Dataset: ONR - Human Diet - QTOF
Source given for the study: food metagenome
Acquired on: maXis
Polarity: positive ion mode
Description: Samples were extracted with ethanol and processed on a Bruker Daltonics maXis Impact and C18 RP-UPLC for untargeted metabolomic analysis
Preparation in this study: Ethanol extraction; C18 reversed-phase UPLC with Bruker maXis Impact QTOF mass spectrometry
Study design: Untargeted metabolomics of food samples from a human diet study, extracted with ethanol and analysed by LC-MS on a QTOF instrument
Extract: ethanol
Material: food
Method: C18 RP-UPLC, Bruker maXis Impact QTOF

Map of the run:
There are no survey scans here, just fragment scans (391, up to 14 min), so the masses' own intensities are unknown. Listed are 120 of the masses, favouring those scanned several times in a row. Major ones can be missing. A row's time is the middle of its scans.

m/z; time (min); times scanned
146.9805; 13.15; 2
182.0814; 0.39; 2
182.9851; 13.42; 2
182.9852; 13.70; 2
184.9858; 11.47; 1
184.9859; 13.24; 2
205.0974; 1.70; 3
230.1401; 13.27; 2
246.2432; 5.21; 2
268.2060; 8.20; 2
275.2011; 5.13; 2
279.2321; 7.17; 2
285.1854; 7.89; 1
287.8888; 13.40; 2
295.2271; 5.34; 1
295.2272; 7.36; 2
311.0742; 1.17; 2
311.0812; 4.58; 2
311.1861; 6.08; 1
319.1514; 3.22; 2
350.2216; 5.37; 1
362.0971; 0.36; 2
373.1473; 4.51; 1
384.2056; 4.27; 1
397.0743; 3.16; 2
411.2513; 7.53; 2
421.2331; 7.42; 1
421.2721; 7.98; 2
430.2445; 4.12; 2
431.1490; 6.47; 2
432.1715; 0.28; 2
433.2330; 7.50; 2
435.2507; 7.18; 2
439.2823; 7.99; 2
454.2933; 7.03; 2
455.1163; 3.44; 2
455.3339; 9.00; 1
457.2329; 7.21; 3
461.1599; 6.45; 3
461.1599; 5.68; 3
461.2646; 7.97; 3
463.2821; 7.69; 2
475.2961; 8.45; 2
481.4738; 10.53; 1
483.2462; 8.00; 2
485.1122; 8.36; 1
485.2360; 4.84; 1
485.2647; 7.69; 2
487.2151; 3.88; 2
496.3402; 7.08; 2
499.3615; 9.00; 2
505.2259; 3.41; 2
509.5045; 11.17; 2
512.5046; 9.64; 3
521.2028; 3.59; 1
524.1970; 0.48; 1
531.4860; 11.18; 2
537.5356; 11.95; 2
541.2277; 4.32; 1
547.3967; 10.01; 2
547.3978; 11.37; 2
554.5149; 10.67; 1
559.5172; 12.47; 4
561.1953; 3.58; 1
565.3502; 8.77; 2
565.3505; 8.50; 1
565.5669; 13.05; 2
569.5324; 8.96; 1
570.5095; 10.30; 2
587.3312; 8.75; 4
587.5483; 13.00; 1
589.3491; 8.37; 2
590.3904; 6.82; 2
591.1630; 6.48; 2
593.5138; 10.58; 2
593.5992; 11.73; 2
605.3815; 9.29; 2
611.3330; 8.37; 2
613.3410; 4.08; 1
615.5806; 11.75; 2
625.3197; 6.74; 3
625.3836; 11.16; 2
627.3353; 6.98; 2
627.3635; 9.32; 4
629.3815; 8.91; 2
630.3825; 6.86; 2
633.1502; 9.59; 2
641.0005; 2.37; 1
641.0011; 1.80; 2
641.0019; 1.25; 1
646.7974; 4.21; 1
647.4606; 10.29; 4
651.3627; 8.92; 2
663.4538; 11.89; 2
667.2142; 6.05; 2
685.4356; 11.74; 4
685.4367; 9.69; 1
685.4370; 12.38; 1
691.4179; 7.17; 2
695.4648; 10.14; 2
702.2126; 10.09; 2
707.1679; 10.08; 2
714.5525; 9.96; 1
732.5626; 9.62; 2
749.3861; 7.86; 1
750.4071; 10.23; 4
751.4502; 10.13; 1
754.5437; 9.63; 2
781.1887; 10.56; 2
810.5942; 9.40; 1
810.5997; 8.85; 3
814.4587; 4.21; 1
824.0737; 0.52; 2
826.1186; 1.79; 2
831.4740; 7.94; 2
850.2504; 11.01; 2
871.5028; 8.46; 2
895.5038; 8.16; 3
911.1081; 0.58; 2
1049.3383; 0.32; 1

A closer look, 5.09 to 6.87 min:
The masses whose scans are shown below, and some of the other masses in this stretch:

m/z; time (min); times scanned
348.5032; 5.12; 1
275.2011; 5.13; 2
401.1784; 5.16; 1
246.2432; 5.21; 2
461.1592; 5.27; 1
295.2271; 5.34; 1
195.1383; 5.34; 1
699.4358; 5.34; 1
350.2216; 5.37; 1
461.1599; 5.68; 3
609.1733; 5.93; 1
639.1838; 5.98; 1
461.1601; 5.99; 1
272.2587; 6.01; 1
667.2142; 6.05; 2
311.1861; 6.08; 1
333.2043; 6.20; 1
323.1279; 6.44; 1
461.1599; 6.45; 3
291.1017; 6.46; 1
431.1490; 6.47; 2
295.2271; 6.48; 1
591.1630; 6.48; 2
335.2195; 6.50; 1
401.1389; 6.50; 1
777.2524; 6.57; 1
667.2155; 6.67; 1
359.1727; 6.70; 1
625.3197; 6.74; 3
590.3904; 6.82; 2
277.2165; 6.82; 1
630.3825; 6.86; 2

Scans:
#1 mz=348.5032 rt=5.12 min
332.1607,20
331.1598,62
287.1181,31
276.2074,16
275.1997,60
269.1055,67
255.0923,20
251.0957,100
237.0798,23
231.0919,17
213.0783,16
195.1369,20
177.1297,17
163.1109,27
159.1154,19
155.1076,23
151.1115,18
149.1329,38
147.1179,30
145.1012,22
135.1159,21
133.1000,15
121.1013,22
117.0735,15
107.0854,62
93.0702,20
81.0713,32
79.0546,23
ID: Small ions: 147.1179 C11H15+, 145.1012 C11H13+, 121.1013 C9H13+, 107.0854 C8H11+, 93.0702 C7H9+, 79.0546 C6H7+.

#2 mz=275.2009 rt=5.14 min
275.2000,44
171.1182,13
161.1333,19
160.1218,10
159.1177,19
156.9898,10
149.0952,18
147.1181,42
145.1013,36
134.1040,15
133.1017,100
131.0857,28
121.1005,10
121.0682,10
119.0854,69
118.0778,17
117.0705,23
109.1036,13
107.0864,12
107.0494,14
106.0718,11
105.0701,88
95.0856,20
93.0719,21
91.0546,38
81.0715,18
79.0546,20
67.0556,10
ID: Composition C18H27O2+; not identified further. (p = 1.00). Class: Fatty Acyls.
Peaks:
- m/z 275.2000 C18H27O2+ (precursor)
- m/z 171.1182 C13H15+
- m/z 161.1333 C12H17+
- m/z 159.1177 C12H15+
- m/z 147.1181 C11H15+
- m/z 145.1013 C11H13+
- m/z 133.1017 C10H13+
- m/z 131.0857 C10H11+
- m/z 119.0854 C9H11+
- m/z 118.0778 C9H10+•
- m/z 117.0705 C9H9+
- m/z 107.0864 C8H11+
- m/z 107.0494 C7H7O+
- m/z 105.0701 C8H9+
- m/z 95.0856 C7H11+
- m/z 91.0546 C7H7+
- m/z 79.0546 C6H7+

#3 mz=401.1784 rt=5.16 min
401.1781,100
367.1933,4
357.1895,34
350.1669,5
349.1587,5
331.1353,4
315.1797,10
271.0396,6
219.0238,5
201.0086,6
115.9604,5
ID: Mass differences fit CO2 to 357.1895, C3H2O3 to 315.1797.

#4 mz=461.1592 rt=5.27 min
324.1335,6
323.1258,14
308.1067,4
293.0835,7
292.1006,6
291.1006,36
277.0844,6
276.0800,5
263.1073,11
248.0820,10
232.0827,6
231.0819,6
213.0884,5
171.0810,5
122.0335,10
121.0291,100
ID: Tentative formulas, best first: C21H26N4O6P+ 0.17.

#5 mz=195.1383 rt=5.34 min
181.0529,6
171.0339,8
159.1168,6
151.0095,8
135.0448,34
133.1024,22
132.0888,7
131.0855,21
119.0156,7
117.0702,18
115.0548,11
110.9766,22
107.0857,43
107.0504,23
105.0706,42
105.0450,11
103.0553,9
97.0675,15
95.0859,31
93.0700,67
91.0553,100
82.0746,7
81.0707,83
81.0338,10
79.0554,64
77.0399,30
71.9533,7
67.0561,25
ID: Composition C12H19O2+; not identified further. (p = 1.00).
Peaks:
- m/z 159.1168 C12H15+ loss of 2 H2O
- m/z 133.1024 C10H13+ loss of C2H6O2
- m/z 131.0855 C10H11+
- m/z 117.0702 C9H9+
- m/z 115.0548 C9H7+
- m/z 107.0857 C8H11+ loss of C4H8O2
- m/z 107.0504 C7H7O+ loss of C5H12O
- m/z 105.0706 C8H9+ loss of C4H10O2
- m/z 103.0553 C8H7+
- m/z 95.0859 C7H11+
- m/z 93.0700 C7H9+
- m/z 91.0553 C7H7+
- m/z 81.0707 C6H9+
- m/z 81.0338 C5H5O+
- m/z 79.0554 C6H7+

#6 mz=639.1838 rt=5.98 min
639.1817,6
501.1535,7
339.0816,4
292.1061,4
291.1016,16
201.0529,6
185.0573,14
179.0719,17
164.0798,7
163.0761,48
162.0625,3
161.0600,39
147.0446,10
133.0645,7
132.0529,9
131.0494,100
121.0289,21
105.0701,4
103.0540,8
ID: C34H32NaO11+; most likely C34H32O11 as [M+Na]+. No structure assigned. (p = 0.97). Class: Furanoid lignans.
Peaks:
- m/z 639.1817 C34H32NaO11+ (precursor)
- m/z 501.1535 C27H26NaO8+
- m/z 291.1016 C19H15O3+
- m/z 201.0529 C10H10NaO3+
- m/z 185.0573 C10H10NaO2+
- m/z 163.0761 C10H11O2+
- m/z 161.0600 C10H9O2+
- m/z 147.0446 C9H7O2+
- m/z 133.0645 C9H9O+
- m/z 131.0494 C9H7O+
- m/z 121.0289 C7H5O2+
- m/z 105.0701 C8H9+
- m/z 103.0540 C8H7+
Structure candidates for C34H32O11 [M+Na]+, most likely first:
- COc1cc(C(O)C(COC(=O)c2ccc(O)cc2)Oc2ccc(C=CCOC(=O)c3ccc(O)cc3)cc2OC)ccc1O (in silico): 0.16
- COc1ccc(C(O)C(COC(=O)c2ccc(O)cc2)Oc2ccc(C=CCOC(=O)c3ccc(O)cc3)cc2OC)cc1O (in silico): 0.08
- something else: 0.76

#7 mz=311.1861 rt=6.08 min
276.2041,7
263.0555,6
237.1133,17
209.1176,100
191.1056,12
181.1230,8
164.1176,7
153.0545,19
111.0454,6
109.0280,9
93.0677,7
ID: C17H27O5+; most likely C17H26O5 as [M+H]+. No structure assigned. (p = 0.88).
Peaks:
- m/z 237.1133 C13H17O4+ loss of C4H10O
- m/z 209.1176 C12H17O3+
- m/z 181.1230 C11H17O2+
- m/z 153.0545 C8H9O3+
- m/z 111.0454 C6H7O2+
- m/z 109.0280 C6H5O2+

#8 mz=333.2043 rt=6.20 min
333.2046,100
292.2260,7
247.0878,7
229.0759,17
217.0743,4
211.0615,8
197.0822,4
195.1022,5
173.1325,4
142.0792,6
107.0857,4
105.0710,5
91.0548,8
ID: Small ions: 173.1325 C13H17+, 107.0857 C8H11+, 91.0548 C7H7+.

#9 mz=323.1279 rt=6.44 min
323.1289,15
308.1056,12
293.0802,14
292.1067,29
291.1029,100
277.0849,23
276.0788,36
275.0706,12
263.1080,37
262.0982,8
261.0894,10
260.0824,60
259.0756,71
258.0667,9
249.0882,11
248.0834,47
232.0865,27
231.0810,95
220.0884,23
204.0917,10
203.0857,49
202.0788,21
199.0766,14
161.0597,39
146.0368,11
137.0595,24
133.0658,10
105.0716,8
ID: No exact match. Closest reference: Terphenyllin, COc1cc(-c2ccc(O)cc2)c(OC)c(O)c1-c1ccc(O)cc1 ([M+H]+ 339.1227), shifted by -15.9949 (-O). Formula C20H18O4, [M+H]+. Treat the relationship as a lead only.
Peaks:
- m/z 323.1289 C20H19O4+ (precursor)
- m/z 308.1056 C19H16O4+•
- m/z 291.1029 C19H15O3+ loss of CH4O
- m/z 276.0788 C18H12O3+•
- m/z 275.0706 C18H11O3+
- m/z 263.1080 C18H15O2+ loss of C2H4O2
- m/z 259.0756 C18H11O2+
- m/z 248.0834 C17H12O2+•
- m/z 231.0810 C17H11O+ loss of C3H8O3
- m/z 220.0884 C16H12O+•
- m/z 203.0857 C16H11+
- m/z 202.0788 C16H10+•
- m/z 161.0597 C10H9O2+

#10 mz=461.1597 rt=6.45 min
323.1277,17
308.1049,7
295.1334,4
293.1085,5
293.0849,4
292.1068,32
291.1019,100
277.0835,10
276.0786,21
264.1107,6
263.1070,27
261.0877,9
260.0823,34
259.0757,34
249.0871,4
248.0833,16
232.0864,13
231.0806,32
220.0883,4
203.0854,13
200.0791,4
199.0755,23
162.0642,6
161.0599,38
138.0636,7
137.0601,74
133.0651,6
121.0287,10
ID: C27H25O7+; most likely C27H24O7 as [M+H]+. No structure assigned. (p = 0.76).
Peaks:
- m/z 291.1019 C19H15O3+
- m/z 276.0786 C18H12O3+•
- m/z 263.1070 C18H15O2+
- m/z 259.0757 C18H11O2+
- m/z 248.0833 C17H12O2+•
- m/z 231.0806 C17H11O+
- m/z 203.0854 C16H11+
- m/z 199.0755 C13H11O2+
- m/z 161.0599 C10H9O2+
- m/z 137.0601 C8H9O2+
- m/z 133.0651 C9H9O+
- m/z 121.0287 C7H5O2+

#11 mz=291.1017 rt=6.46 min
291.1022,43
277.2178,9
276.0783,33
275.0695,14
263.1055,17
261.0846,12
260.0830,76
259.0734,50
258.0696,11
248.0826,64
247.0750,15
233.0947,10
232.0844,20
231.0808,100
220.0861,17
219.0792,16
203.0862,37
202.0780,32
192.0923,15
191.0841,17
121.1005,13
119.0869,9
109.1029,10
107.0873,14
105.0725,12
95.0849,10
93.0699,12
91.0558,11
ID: Mass differences fit C2H4O2 to 231.0808. Small ions: 93.0699 C7H9+.

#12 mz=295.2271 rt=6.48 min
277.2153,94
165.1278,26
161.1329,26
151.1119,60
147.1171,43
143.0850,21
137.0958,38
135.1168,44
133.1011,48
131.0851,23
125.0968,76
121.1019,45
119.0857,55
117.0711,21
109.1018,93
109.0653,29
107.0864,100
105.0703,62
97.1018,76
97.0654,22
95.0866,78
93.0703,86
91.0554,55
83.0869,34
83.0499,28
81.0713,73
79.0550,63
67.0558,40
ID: Tentatively the lipid FA 18:3;O (C18H30O3, [M+H]+). (p = 0.53).
Peaks:
- m/z 165.1278 C11H17O+
- m/z 161.1329 C12H17+
- m/z 151.1119 C10H15O+
- m/z 147.1171 C11H15+
- m/z 137.0958 C9H13O+
- m/z 135.1168 C10H15+
- m/z 133.1011 C10H13+
- m/z 131.0851 C10H11+
- m/z 125.0968 C8H13O+
- m/z 121.1019 C9H13+
- m/z 119.0857 C9H11+
- m/z 117.0711 C9H9+
- m/z 109.1018 C8H13+
- m/z 109.0653 C7H9O+
- m/z 107.0864 C8H11+
- m/z 105.0703 C8H9+
- m/z 97.1018 C7H13+
- m/z 97.0654 C6H9O+
- m/z 95.0866 C7H11+
- m/z 93.0703 C7H9+
- m/z 91.0554 C7H7+
- m/z 83.0499 C5H7O+
- m/z 79.0550 C6H7+

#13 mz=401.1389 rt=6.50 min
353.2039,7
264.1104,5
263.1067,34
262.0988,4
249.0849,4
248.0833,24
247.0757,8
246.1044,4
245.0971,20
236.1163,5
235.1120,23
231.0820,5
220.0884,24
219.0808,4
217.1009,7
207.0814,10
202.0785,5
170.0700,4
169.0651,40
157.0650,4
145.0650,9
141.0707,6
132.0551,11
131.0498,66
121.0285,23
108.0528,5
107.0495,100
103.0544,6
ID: Ion formula probably C25H21O5+. (p = 0.69).
Peaks:
- m/z 263.1067 C18H15O2+
- m/z 248.0833 C17H12O2+•
- m/z 247.0757 C17H11O2+
- m/z 245.0971 C18H13O+
- m/z 235.1120 C17H15O+
- m/z 231.0820 C17H11O+
- m/z 220.0884 C16H12O+•
- m/z 219.0808 C16H11O+
- m/z 207.0814 C15H11O+
- m/z 169.0651 C12H9O+
- m/z 157.0650 C11H9O+
- m/z 145.0650 C10H9O+
- m/z 141.0707 C11H9+
- m/z 131.0498 C9H7O+
- m/z 121.0285 C7H5O2+
- m/z 107.0495 C7H7O+
- m/z 103.0544 C8H7+

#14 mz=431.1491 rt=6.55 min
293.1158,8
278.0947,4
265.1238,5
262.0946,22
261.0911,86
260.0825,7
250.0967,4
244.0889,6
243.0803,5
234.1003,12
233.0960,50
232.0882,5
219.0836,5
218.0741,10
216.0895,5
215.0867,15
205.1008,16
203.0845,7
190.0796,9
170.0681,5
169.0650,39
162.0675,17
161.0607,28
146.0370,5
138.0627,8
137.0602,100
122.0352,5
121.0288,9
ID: C26H23O6+; most likely C26H22O6 as [M+H]+. No structure assigned. (p = 0.80).
Peaks:
- m/z 265.1238 C18H17O2+
- m/z 261.0911 C18H13O2+
- m/z 243.0803 C18H11O+
- m/z 233.0960 C17H13O+
- m/z 218.0741 C16H10O+•
- m/z 215.0867 C17H11+
- m/z 169.0650 C12H9O+
- m/z 162.0675 C10H10O2+•
- m/z 161.0607 C10H9O2+
- m/z 137.0602 C8H9O2+
- m/z 121.0288 C7H5O2+
Structure candidates for C26H22O6 [M+H]+, most likely first:
- C=C1c2cc(C=CCOC(=O)c3ccc(O)cc3)ccc2OC1c1ccc(O)c(OC)c1 (in silico): 0.13
- something else: 0.87

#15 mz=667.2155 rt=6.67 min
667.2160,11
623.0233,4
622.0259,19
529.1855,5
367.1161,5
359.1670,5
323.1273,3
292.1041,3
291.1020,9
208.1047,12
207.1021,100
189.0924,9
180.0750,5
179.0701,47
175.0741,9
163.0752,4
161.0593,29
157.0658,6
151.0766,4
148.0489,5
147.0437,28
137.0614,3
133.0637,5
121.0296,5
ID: C36H36NaO11+; most likely C36H36O11 as [M+Na]+. No structure assigned. (p = 0.80).
Peaks:
- m/z 667.2160 C36H36NaO11+ (precursor)
- m/z 529.1855 C29H30NaO8+
- m/z 367.1161 C19H20NaO6+
- m/z 291.1020 C19H15O3+
- m/z 207.1021 C12H15O3+
- m/z 189.0924 C12H13O2+
- m/z 179.0701 C10H11O3+
- m/z 175.0741 C9H12NaO2+
- m/z 163.0752 C10H11O2+
- m/z 161.0593 C10H9O2+
- m/z 157.0658 C11H9O+
- m/z 151.0766 C9H11O2+
- m/z 147.0437 C9H7O2+
- m/z 133.0637 C7H10NaO+
- m/z 121.0296 C7H5O2+
Structure candidates for C36H36O11 [M+Na]+, most likely first:
- Quiquesetinerviusin c, CCOC(c1ccc(O)c(OC)c1)C(COC(=O)c1ccc(O)cc1)Oc1ccc(C=CCOC(=O)c2ccc(O)cc2)cc1OC: 0.45
- something else: 0.55

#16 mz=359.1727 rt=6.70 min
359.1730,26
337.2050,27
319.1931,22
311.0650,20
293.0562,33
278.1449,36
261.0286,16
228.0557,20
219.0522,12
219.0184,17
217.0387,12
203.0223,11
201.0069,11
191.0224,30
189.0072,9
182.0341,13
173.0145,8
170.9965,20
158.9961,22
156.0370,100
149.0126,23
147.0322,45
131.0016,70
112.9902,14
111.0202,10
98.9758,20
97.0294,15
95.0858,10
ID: Small ions: 95.0858 C7H11+.

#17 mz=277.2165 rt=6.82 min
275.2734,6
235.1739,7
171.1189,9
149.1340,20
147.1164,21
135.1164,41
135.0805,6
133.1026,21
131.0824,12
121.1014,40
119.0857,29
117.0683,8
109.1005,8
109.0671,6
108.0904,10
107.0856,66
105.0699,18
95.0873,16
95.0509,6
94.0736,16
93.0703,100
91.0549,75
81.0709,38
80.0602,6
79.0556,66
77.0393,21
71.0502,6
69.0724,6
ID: Composition C18H29O2+; not identified further. (p = 1.00). Class: Fatty Acyls.
Peaks:
- m/z 147.1164 C11H15+
- m/z 135.1164 C10H15+
- m/z 135.0805 C9H11O+
- m/z 133.1026 C10H13+
- m/z 121.1014 C9H13+
- m/z 119.0857 C9H11+
- m/z 107.0856 C8H11+
- m/z 105.0699 C8H9+
- m/z 93.0703 C7H9+
- m/z 91.0549 C7H7+
- m/z 81.0709 C6H9+
- m/z 77.0393 C6H5+
- m/z 71.0502 C4H7O+

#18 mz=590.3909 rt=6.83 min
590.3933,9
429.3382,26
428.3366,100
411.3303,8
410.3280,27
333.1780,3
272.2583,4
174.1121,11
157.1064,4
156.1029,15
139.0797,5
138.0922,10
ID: Ion formula probably C30H56NO10+.

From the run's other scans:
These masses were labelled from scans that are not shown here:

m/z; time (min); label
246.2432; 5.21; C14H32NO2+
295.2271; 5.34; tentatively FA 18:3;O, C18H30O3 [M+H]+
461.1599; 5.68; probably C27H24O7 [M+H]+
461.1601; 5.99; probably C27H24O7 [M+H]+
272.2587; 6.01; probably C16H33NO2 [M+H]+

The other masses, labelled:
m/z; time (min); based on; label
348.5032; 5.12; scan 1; not assigned
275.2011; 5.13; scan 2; C18H27O2+
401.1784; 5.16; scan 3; not assigned
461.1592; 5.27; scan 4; not assigned
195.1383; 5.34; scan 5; C12H19O2+
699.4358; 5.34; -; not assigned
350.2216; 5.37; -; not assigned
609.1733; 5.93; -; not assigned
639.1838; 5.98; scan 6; probably C34H32O11 [M+Na]+
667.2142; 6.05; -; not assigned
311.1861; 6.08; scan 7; probably C17H26O5 [M+H]+
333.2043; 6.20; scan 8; not assigned
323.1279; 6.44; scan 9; probably C20H18O4 [M+H]+
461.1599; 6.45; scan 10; probably C27H24O7 [M+H]+
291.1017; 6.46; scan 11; not assigned
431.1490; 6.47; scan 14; probably C26H22O6 [M+H]+
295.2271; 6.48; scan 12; tentatively FA 18:3;O, C18H30O3 [M+H]+
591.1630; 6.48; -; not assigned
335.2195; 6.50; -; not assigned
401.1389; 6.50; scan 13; tentatively C25H21O5+
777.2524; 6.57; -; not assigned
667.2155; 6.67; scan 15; probably C36H36O11 [M+Na]+
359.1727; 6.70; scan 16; not assigned
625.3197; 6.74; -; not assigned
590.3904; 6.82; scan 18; tentatively C30H56NO10+
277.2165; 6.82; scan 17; C18H29O2+
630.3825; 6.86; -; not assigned